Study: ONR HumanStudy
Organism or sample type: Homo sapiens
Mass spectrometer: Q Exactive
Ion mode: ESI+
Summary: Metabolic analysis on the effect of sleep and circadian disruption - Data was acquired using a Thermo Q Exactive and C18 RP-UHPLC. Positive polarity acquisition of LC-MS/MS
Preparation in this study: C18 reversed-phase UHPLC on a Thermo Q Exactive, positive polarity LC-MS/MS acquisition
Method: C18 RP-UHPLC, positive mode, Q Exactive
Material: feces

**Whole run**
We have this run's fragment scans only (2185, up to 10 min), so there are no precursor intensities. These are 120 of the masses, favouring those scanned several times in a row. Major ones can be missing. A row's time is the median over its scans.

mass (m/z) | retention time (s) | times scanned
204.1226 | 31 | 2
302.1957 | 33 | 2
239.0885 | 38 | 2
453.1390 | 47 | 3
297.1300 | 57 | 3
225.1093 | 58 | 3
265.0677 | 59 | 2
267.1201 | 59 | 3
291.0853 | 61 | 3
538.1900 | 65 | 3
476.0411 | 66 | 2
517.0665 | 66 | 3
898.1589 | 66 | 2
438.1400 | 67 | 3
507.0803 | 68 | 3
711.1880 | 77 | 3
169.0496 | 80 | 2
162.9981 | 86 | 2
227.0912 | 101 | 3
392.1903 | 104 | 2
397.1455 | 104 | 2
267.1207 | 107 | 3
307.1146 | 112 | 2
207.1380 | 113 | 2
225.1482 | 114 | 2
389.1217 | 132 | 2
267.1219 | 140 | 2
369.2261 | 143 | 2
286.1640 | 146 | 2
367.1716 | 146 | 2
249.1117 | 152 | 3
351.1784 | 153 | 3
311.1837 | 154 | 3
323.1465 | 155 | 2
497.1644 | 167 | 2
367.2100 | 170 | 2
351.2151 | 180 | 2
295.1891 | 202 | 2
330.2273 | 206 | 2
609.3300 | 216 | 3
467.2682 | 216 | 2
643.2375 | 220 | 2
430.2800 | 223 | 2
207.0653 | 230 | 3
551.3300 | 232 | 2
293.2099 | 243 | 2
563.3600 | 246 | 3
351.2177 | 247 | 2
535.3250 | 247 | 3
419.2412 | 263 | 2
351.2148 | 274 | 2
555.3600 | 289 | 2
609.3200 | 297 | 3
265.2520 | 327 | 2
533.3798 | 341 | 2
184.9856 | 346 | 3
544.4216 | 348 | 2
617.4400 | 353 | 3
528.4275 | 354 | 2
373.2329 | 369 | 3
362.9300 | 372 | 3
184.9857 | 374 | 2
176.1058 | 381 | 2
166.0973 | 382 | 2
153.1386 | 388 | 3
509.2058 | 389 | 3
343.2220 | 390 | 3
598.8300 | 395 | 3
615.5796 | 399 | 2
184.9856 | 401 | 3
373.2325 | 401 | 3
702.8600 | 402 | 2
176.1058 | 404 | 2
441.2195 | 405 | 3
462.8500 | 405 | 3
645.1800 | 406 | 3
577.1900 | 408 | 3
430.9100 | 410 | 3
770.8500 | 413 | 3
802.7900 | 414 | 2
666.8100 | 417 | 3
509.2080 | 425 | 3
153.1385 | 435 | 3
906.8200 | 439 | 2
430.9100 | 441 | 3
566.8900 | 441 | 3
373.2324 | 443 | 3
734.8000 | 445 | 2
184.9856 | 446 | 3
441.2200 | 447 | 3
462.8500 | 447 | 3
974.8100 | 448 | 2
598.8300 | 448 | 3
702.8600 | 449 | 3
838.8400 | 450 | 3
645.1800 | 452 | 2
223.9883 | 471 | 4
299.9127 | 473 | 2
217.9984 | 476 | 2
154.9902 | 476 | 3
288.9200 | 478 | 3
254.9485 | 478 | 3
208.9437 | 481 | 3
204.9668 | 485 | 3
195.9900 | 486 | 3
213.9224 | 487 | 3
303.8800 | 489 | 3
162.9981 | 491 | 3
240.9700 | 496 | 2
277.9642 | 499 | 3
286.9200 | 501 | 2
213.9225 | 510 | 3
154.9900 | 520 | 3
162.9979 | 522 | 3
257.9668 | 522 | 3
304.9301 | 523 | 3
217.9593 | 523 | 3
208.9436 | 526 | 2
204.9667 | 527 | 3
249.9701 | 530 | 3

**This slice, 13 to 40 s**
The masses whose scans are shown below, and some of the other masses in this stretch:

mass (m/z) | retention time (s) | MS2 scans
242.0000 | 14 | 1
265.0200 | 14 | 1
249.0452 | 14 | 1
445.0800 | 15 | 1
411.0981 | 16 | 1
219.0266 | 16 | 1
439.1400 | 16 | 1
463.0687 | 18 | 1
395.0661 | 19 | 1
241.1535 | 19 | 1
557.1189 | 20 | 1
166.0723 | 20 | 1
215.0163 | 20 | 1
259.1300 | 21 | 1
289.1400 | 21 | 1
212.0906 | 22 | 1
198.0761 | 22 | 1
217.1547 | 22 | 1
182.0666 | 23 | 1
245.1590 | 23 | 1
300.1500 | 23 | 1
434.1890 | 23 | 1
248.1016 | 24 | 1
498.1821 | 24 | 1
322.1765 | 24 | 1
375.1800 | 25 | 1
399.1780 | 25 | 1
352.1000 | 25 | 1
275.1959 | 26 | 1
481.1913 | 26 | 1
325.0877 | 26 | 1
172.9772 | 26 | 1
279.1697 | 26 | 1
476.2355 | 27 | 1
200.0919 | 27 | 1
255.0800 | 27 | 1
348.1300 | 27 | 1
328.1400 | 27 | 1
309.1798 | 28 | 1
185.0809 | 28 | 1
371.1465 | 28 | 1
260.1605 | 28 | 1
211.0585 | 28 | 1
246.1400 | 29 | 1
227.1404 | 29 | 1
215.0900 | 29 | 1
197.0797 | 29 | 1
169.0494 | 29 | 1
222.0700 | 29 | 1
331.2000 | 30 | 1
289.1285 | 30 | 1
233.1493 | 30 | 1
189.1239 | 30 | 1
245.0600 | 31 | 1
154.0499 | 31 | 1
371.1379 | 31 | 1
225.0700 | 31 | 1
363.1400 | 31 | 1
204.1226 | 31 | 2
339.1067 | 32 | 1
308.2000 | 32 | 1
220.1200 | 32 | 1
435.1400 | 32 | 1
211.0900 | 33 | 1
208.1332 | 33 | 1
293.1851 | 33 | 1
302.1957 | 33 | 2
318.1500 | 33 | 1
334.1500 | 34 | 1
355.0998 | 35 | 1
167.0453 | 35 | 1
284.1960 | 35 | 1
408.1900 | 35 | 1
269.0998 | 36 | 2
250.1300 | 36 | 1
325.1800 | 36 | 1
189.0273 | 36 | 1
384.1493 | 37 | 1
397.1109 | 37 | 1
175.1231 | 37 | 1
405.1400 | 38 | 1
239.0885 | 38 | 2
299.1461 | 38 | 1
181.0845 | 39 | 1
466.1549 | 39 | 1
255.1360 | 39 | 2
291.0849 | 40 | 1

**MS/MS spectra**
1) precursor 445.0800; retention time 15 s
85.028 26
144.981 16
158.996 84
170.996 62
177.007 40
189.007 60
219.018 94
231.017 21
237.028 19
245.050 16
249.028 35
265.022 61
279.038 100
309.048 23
By mass alone: 85.028 C4H5O2+. Tentative formulas, best first: C19H17N4O7S+, score 0.10. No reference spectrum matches.

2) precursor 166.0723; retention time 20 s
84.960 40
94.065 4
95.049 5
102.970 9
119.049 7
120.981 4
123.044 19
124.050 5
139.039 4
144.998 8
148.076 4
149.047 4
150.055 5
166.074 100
By mass alone: 94.065 C6H8N+. No formula scored well. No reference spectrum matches.

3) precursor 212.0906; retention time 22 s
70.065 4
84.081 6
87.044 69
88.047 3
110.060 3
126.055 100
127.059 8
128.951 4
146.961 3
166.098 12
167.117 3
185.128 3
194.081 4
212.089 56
Tentative formulas, best first: C10H14NO4+, score 0.87. Top candidate: [M+H]+ of C10H13NO4. Assuming C10H14NO4+: assigned ions: 126.055 C6H8NO2+, 87.044 C4H7O2+, 84.081 C5H10N+. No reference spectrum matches.

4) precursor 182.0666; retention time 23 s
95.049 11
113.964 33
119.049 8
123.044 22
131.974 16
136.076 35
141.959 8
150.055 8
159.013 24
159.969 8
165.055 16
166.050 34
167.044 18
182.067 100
Tentative composition C6H8N5O2+. This scan alone may not settle the call.

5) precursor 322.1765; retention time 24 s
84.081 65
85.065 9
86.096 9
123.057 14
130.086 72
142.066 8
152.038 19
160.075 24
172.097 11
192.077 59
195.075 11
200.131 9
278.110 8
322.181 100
By mass alone: 142.066 C10H8N+, 86.096 C5H12N+, 84.081 C5H10N+. Tentative formulas, best first: C16H24N3O4+, score 0.21. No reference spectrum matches.

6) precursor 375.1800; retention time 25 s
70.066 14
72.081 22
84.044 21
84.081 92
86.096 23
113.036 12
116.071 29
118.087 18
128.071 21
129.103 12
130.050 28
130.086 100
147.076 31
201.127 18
By mass alone: 130.050 C5H8NO3+, 129.103 C6H13N2O+, 118.087 C5H12NO2+, 116.071 C5H10NO2+, 86.096 C5H12N+, 84.081 C5H10N+, 84.044 C4H6NO+, 72.081 C4H10N+, 70.066 C4H8N+. No formula scored well. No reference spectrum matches.

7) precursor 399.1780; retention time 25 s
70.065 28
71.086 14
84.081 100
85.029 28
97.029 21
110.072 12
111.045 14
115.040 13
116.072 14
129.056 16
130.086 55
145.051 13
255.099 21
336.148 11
By mass alone: 116.072 C5H10NO2+, 111.045 C6H7O2+, 97.029 C5H5O2+, 85.029 C4H5O2+, 84.081 C5H10N+, 71.086 C5H11+, 70.065 C4H8N+. No formula scored well. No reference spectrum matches.

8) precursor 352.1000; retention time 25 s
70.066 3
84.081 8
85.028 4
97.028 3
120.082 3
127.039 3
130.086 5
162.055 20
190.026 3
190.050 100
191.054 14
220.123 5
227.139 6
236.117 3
Likely formula C16H17NO8 ([M+H]+, ion C16H18NO8+). This scan alone may not settle the call. (p = 0.83).
Assigned peaks: 190.050 = C10H8NO3+; 162.055 = C9H8NO2+; 130.086 = C6H12NO2+; 84.081 = C5H10N+

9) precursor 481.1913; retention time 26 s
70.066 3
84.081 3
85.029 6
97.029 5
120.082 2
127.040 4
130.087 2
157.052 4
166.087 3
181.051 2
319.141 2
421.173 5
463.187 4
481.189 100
Losses from the precursor: C2H4O2 to 421.173, C6H10O5 to 319.141. By mass alone: 120.082 C8H10N+, 97.029 C5H5O2+, 85.029 C4H5O2+, 84.081 C5H10N+, 70.066 C4H8N+. No formula scored well. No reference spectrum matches.

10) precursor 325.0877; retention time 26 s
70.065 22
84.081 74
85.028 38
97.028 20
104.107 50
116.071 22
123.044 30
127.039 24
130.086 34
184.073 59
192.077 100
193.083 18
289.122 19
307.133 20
By mass alone: 116.071 C5H10NO2+, 104.107 C5H14NO+, 85.028 C4H5O2+, 84.081 C5H10N+, 70.065 C4H8N+. No formula scored well. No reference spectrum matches.

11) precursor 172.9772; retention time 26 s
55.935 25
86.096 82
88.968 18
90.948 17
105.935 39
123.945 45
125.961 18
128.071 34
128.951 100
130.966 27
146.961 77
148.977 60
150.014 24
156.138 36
Likely iron adduct ion: FeC4H7NO3+. (p = 0.96)

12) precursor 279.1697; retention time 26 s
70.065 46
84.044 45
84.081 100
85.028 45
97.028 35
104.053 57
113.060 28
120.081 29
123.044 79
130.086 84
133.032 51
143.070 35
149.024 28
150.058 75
By mass alone: 120.081 C8H10N+, 85.028 C4H5O2+, 84.081 C5H10N+, 84.044 C4H6NO+, 70.065 C4H8N+. Tentative formulas, best first: C15H23N2O3+, score 0.14. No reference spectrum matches.

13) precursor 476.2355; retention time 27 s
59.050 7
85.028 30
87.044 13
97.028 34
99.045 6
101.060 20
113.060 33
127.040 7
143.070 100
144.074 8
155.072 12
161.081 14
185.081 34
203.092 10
Likely formula C18H34O13 ([M+NH4]+, ion C18H38NO13+). (p = 0.87).
Assigned peaks: 203.092 = C9H15O5+; 185.081 = C9H13O4+; 161.081 = C7H13O4+; 143.070 = C7H11O3+; 113.060 = C6H9O2+; 101.060 = C5H9O2+; 99.045 = C5H7O2+; 97.028 = C5H5O2+; 87.044 = C4H7O2+; 85.028 = C4H5O2+; 59.050 = C3H7O+

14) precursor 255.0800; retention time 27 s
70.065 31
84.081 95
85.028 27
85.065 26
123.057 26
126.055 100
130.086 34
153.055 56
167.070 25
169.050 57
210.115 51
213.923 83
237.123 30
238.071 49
By mass alone: 85.028 C4H5O2+, 84.081 C5H10N+, 70.065 C4H8N+. No formula scored well. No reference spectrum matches.

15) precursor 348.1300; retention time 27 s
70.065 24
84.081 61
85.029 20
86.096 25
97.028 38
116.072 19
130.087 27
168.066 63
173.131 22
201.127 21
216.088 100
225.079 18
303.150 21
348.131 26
Likely Kinetin Riboside, OCC1OC(n2cnc3c(NCc4ccco4)ncnc32)C(O)C1O or a close isomer (C15H17N5O5, [M+H]+). This scan alone may not settle the call. (p = 0.72).
Ranked candidates for C15H17N5O5 [M+H]+: Kinetin Riboside, OCC1OC(n2cnc3c(NCc4ccco4)ncnc32)C(O)C1O (0.30); other (0.70)
Assigned peaks: 348.131 = precursor; 216.088 = C10H10N5O+; 168.066 = C8H10NO3+; 130.087 = C6H12NO2+; 116.072 = C5H10NO2+; 97.028 = C5H5O2+; 86.096 = C5H12N+; 85.029 = C4H5O2+; 84.081 = C5H10N+; 70.065 = C4H8N+

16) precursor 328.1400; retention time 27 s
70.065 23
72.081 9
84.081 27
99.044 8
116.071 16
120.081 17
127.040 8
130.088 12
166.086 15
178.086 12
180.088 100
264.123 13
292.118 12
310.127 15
Likely formula C15H21NO7 ([M+H]+, ion C15H22NO7+). This scan alone may not settle the call. (p = 0.86).
Assigned peaks: 310.127 = C15H20NO6+ (loss of H2O); 292.118 = C15H18NO5+ (loss of 2 H2O); 264.123 = C14H18NO4+ (loss of CH2O2 + H2O); 180.088 = C6H14NO5+; 178.086 = C10H12NO2+; 166.086 = C9H12NO2+; 127.040 = C6H7O3+; 120.081 = C8H10N+; 116.071 = C5H10NO2+; 99.044 = C5H7O2+; 84.081 = C5H10N+; 72.081 = C4H10N+; 70.065 = C4H8N+

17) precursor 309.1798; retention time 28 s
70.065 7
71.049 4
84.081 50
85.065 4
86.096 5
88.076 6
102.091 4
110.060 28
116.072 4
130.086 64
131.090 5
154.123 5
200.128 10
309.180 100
Tentative composition C16H25N2O4+. (p = 0.81).
Assigned peaks: 309.180 = precursor; 200.128 = C10H18NO3+; 154.123 = C9H16NO+; 130.086 = C6H12NO2+; 110.060 = C6H8NO+; 102.091 = C5H12NO+; 88.076 = C4H10NO+; 86.096 = C5H12N+; 85.065 = C5H9O+; 84.081 = C5H10N+; 71.049 = C4H7O+; 70.065 = C4H8N+

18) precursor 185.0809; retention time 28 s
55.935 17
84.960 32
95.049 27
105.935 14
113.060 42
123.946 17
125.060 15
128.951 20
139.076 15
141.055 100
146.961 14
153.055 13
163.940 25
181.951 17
Losses from the precursor: CH4O to 153.055, CH2O2 to 139.076, C2H4O2 to 125.060. No formula scored well. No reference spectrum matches.

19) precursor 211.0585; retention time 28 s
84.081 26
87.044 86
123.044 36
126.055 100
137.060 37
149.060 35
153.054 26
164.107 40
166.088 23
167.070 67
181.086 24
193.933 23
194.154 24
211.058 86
Losses from the precursor: CO2 to 167.070. By mass alone: 87.044 C4H7O2+. No formula scored well. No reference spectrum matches.

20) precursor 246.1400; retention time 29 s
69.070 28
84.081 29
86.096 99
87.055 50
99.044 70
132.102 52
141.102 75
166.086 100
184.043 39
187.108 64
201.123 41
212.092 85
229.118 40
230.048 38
By mass alone: 87.055 C3H7N2O+. No formula scored well. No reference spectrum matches.

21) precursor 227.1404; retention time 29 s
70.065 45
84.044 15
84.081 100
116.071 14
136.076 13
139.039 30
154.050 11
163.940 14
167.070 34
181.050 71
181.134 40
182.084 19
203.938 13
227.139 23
Likely formula C11H18N2O3 ([M+H]+, ion C11H19N2O3+). (p = 0.81).
Assigned peaks: 227.139 = precursor; 181.134 = C10H17N2O+ (loss of CH2O2); 167.070 = C9H11O3+ (loss of C2H8N2); 154.050 = C7H8NO3+ (loss of C4H11N); 139.039 = C7H7O3+ (loss of C4H12N2); 136.076 = C8H10NO+ (loss of C3H9NO2); 116.071 = C5H10NO2+; 84.081 = C5H10N+; 84.044 = C4H6NO+; 70.065 = C4H8N+

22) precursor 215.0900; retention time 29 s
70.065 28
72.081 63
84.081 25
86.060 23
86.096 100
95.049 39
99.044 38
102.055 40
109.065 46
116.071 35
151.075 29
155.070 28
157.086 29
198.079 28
Losses from the precursor: C2H4O2 to 155.070, CH2O2 + H2O to 151.075. By mass alone: 86.060 C4H8NO+, 84.081 C5H10N+, 72.081 C4H10N+, 70.065 C4H8N+. No formula scored well. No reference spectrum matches.

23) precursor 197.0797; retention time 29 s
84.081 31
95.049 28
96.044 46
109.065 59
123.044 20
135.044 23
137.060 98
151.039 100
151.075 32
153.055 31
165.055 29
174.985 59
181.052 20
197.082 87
Losses from the precursor: CH4O to 165.055, CH2O2 to 151.075, C2H6O to 151.039, C2H4O2 to 137.060. No formula scored well. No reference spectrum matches.

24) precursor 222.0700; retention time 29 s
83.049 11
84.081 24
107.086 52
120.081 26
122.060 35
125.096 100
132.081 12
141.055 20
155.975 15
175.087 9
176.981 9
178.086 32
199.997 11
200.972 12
By mass alone: 132.081 C9H10N+, 120.081 C8H10N+, 107.086 C8H11+. No formula scored well. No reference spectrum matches.

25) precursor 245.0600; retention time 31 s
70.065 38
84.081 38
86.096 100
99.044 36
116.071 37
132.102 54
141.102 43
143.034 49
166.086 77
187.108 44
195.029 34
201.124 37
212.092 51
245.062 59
By mass alone: 116.071 C5H10NO2+, 86.096 C5H12N+, 84.081 C5H10N+, 70.065 C4H8N+. No formula scored well. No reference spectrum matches.

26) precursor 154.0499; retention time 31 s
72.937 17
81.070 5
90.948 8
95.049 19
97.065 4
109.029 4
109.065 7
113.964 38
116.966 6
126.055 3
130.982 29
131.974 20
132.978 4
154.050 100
Losses from the precursor: CH3NO to 109.029. No formula scored well. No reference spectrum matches.

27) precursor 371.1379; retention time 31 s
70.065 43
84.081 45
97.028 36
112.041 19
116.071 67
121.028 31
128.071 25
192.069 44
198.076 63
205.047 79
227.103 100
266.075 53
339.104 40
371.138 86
By mass alone: 116.071 C5H10NO2+, 112.041 C5H6NO2+, 84.081 C5H10N+, 70.065 C4H8N+. No formula scored well. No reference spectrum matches.

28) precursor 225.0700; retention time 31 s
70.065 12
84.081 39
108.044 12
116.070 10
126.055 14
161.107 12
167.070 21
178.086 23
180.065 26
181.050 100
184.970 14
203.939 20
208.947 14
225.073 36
By mass alone: 84.081 C5H10N+, 70.065 C4H8N+. No formula scored well. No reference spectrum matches.

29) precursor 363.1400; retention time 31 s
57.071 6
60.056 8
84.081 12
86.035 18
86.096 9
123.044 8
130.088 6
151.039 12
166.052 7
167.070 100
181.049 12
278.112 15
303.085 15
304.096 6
By mass alone: 86.096 C5H12N+, 84.081 C5H10N+, 57.071 C4H9+. No formula scored well. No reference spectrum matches.

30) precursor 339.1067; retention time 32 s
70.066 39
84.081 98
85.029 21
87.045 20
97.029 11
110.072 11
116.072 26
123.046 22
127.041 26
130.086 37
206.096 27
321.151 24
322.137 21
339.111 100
By mass alone: 116.072 C5H10NO2+, 87.045 C4H7O2+, 85.029 C4H5O2+, 84.081 C5H10N+, 70.066 C4H8N+. No formula scored well. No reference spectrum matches.

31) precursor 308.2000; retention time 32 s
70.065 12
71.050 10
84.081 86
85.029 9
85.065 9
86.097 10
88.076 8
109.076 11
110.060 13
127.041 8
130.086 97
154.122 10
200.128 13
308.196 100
Likely formula C16H25N3O3 ([M+H]+, ion C16H26N3O3+). (p = 0.72).
Assigned peaks: 308.196 = precursor; 200.128 = C10H18NO3+; 154.122 = C9H16NO+; 130.086 = C6H12NO2+; 110.060 = C6H8NO+; 109.076 = C6H9N2+; 88.076 = C4H10NO+; 86.097 = C5H12N+; 85.065 = C5H9O+; 85.029 = C4H5O2+; 84.081 = C5H10N+; 71.050 = C4H7O+; 70.065 = C4H8N+

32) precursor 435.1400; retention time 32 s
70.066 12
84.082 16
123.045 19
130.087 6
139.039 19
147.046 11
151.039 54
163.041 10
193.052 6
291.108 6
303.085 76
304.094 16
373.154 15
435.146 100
By mass alone: 130.087 C6H12NO2+, 84.082 C5H10N+, 70.066 C4H8N+. Tentative formulas, best first: C20H23N2O9+, score 0.20. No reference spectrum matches.

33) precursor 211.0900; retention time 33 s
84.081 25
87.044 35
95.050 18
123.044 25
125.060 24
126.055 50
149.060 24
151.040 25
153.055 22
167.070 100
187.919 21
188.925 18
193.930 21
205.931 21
By mass alone: 95.050 C6H7O+, 84.081 C5H10N+. No formula scored well. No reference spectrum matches.

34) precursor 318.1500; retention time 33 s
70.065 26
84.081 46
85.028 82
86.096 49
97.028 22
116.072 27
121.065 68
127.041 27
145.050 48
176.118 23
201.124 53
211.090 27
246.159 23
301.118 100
By mass alone: 116.072 C5H10NO2+, 86.096 C5H12N+, 85.028 C4H5O2+, 84.081 C5H10N+, 70.065 C4H8N+. No formula scored well. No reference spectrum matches.

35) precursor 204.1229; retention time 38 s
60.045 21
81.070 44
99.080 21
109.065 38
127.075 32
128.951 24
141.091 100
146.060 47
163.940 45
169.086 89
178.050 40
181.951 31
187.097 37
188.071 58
Composition C9H18NO4+; not identified further. (p = 0.97).
Assigned peaks: 187.097 = C9H15O4+ (loss of NH3); 169.086 = C9H13O3+ (loss of H2O + NH3); 141.091 = C8H13O2+ (loss of CH5NO2); 127.075 = C7H11O2+ (loss of C2H7NO2); 109.065 = C7H9O+; 99.080 = C6H11O+; 81.070 = C6H9+

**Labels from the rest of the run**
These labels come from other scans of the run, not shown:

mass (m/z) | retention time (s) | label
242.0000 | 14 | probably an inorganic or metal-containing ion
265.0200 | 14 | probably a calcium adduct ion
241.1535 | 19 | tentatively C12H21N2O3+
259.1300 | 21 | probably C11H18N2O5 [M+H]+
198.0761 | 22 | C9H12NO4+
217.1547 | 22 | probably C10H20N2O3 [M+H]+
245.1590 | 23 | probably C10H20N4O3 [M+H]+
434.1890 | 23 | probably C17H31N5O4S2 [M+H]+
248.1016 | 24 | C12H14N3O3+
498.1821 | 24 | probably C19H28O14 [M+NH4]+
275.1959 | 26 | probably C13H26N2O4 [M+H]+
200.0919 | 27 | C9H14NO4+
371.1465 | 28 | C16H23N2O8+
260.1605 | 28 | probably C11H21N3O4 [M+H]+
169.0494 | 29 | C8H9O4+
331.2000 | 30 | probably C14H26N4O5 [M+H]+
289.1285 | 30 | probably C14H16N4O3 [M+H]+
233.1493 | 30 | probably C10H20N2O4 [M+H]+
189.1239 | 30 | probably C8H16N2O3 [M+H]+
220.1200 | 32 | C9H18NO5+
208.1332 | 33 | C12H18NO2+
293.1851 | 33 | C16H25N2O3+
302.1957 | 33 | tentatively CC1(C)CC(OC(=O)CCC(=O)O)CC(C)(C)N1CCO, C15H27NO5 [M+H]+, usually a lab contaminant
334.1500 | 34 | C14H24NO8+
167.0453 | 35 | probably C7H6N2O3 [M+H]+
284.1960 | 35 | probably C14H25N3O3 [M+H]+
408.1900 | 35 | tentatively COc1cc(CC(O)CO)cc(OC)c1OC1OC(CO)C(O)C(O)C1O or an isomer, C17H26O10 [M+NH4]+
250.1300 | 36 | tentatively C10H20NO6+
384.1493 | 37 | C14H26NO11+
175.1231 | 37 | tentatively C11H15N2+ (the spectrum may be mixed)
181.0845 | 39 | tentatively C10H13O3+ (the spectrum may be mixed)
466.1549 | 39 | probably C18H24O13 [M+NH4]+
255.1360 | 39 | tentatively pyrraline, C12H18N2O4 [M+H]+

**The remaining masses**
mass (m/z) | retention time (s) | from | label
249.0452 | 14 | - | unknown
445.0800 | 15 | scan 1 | unknown
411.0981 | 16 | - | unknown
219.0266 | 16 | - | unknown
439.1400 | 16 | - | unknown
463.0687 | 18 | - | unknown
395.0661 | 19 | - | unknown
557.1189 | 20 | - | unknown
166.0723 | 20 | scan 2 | unknown
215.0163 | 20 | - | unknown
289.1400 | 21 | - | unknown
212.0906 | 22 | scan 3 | unknown
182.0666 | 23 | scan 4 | tentatively C6H8N5O2+
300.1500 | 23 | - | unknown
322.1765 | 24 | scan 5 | unknown
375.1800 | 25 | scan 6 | unknown
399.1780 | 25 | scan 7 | unknown
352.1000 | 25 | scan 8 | probably C16H17NO8 [M+H]+
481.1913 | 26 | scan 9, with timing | probably [M+Na]+ of the molecule that gives 476.2355 (C18H34O13)
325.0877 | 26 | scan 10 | unknown
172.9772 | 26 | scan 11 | probably an iron adduct ion
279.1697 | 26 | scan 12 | unknown
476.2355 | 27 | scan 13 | probably C18H34O13 [M+NH4]+
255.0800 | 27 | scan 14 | unknown
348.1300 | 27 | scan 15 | likely Kinetin Riboside or an isomer, C15H17N5O5 [M+H]+
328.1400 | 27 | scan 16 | probably C15H21NO7 [M+H]+
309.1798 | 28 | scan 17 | tentatively C16H25N2O4+
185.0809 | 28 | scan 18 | unknown
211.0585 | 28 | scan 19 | unknown
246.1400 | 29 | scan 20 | unknown
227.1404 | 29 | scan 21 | probably C11H18N2O3 [M+H]+
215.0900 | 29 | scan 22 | unknown
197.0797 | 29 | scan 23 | unknown
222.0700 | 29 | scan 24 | unknown
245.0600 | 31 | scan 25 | unknown
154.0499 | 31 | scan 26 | unknown
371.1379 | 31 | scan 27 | unknown
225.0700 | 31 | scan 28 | unknown
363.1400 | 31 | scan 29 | unknown
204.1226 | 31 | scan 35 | C9H18NO4+
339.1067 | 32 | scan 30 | unknown
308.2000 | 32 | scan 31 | probably C16H25N3O3 [M+H]+
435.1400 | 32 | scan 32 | unknown
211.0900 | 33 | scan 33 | unknown
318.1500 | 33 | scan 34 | unknown
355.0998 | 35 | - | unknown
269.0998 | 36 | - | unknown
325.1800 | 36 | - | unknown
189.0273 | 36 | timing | probably [M+Na]+ of the molecule that gives 167.0453 (C7H6N2O3)
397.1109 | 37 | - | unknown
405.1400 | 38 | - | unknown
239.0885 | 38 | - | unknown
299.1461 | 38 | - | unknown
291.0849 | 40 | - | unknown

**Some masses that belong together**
- At 27 s, 2 masses probably come from one molecule, C18H34O13: 476.2355 [M+NH4]+ and 481.1913 [M+Na]+.
- At 35 s, 2 masses probably come from one molecule, C7H6N2O3: 167.0453 [M+H]+ and 189.0273 [M+Na]+.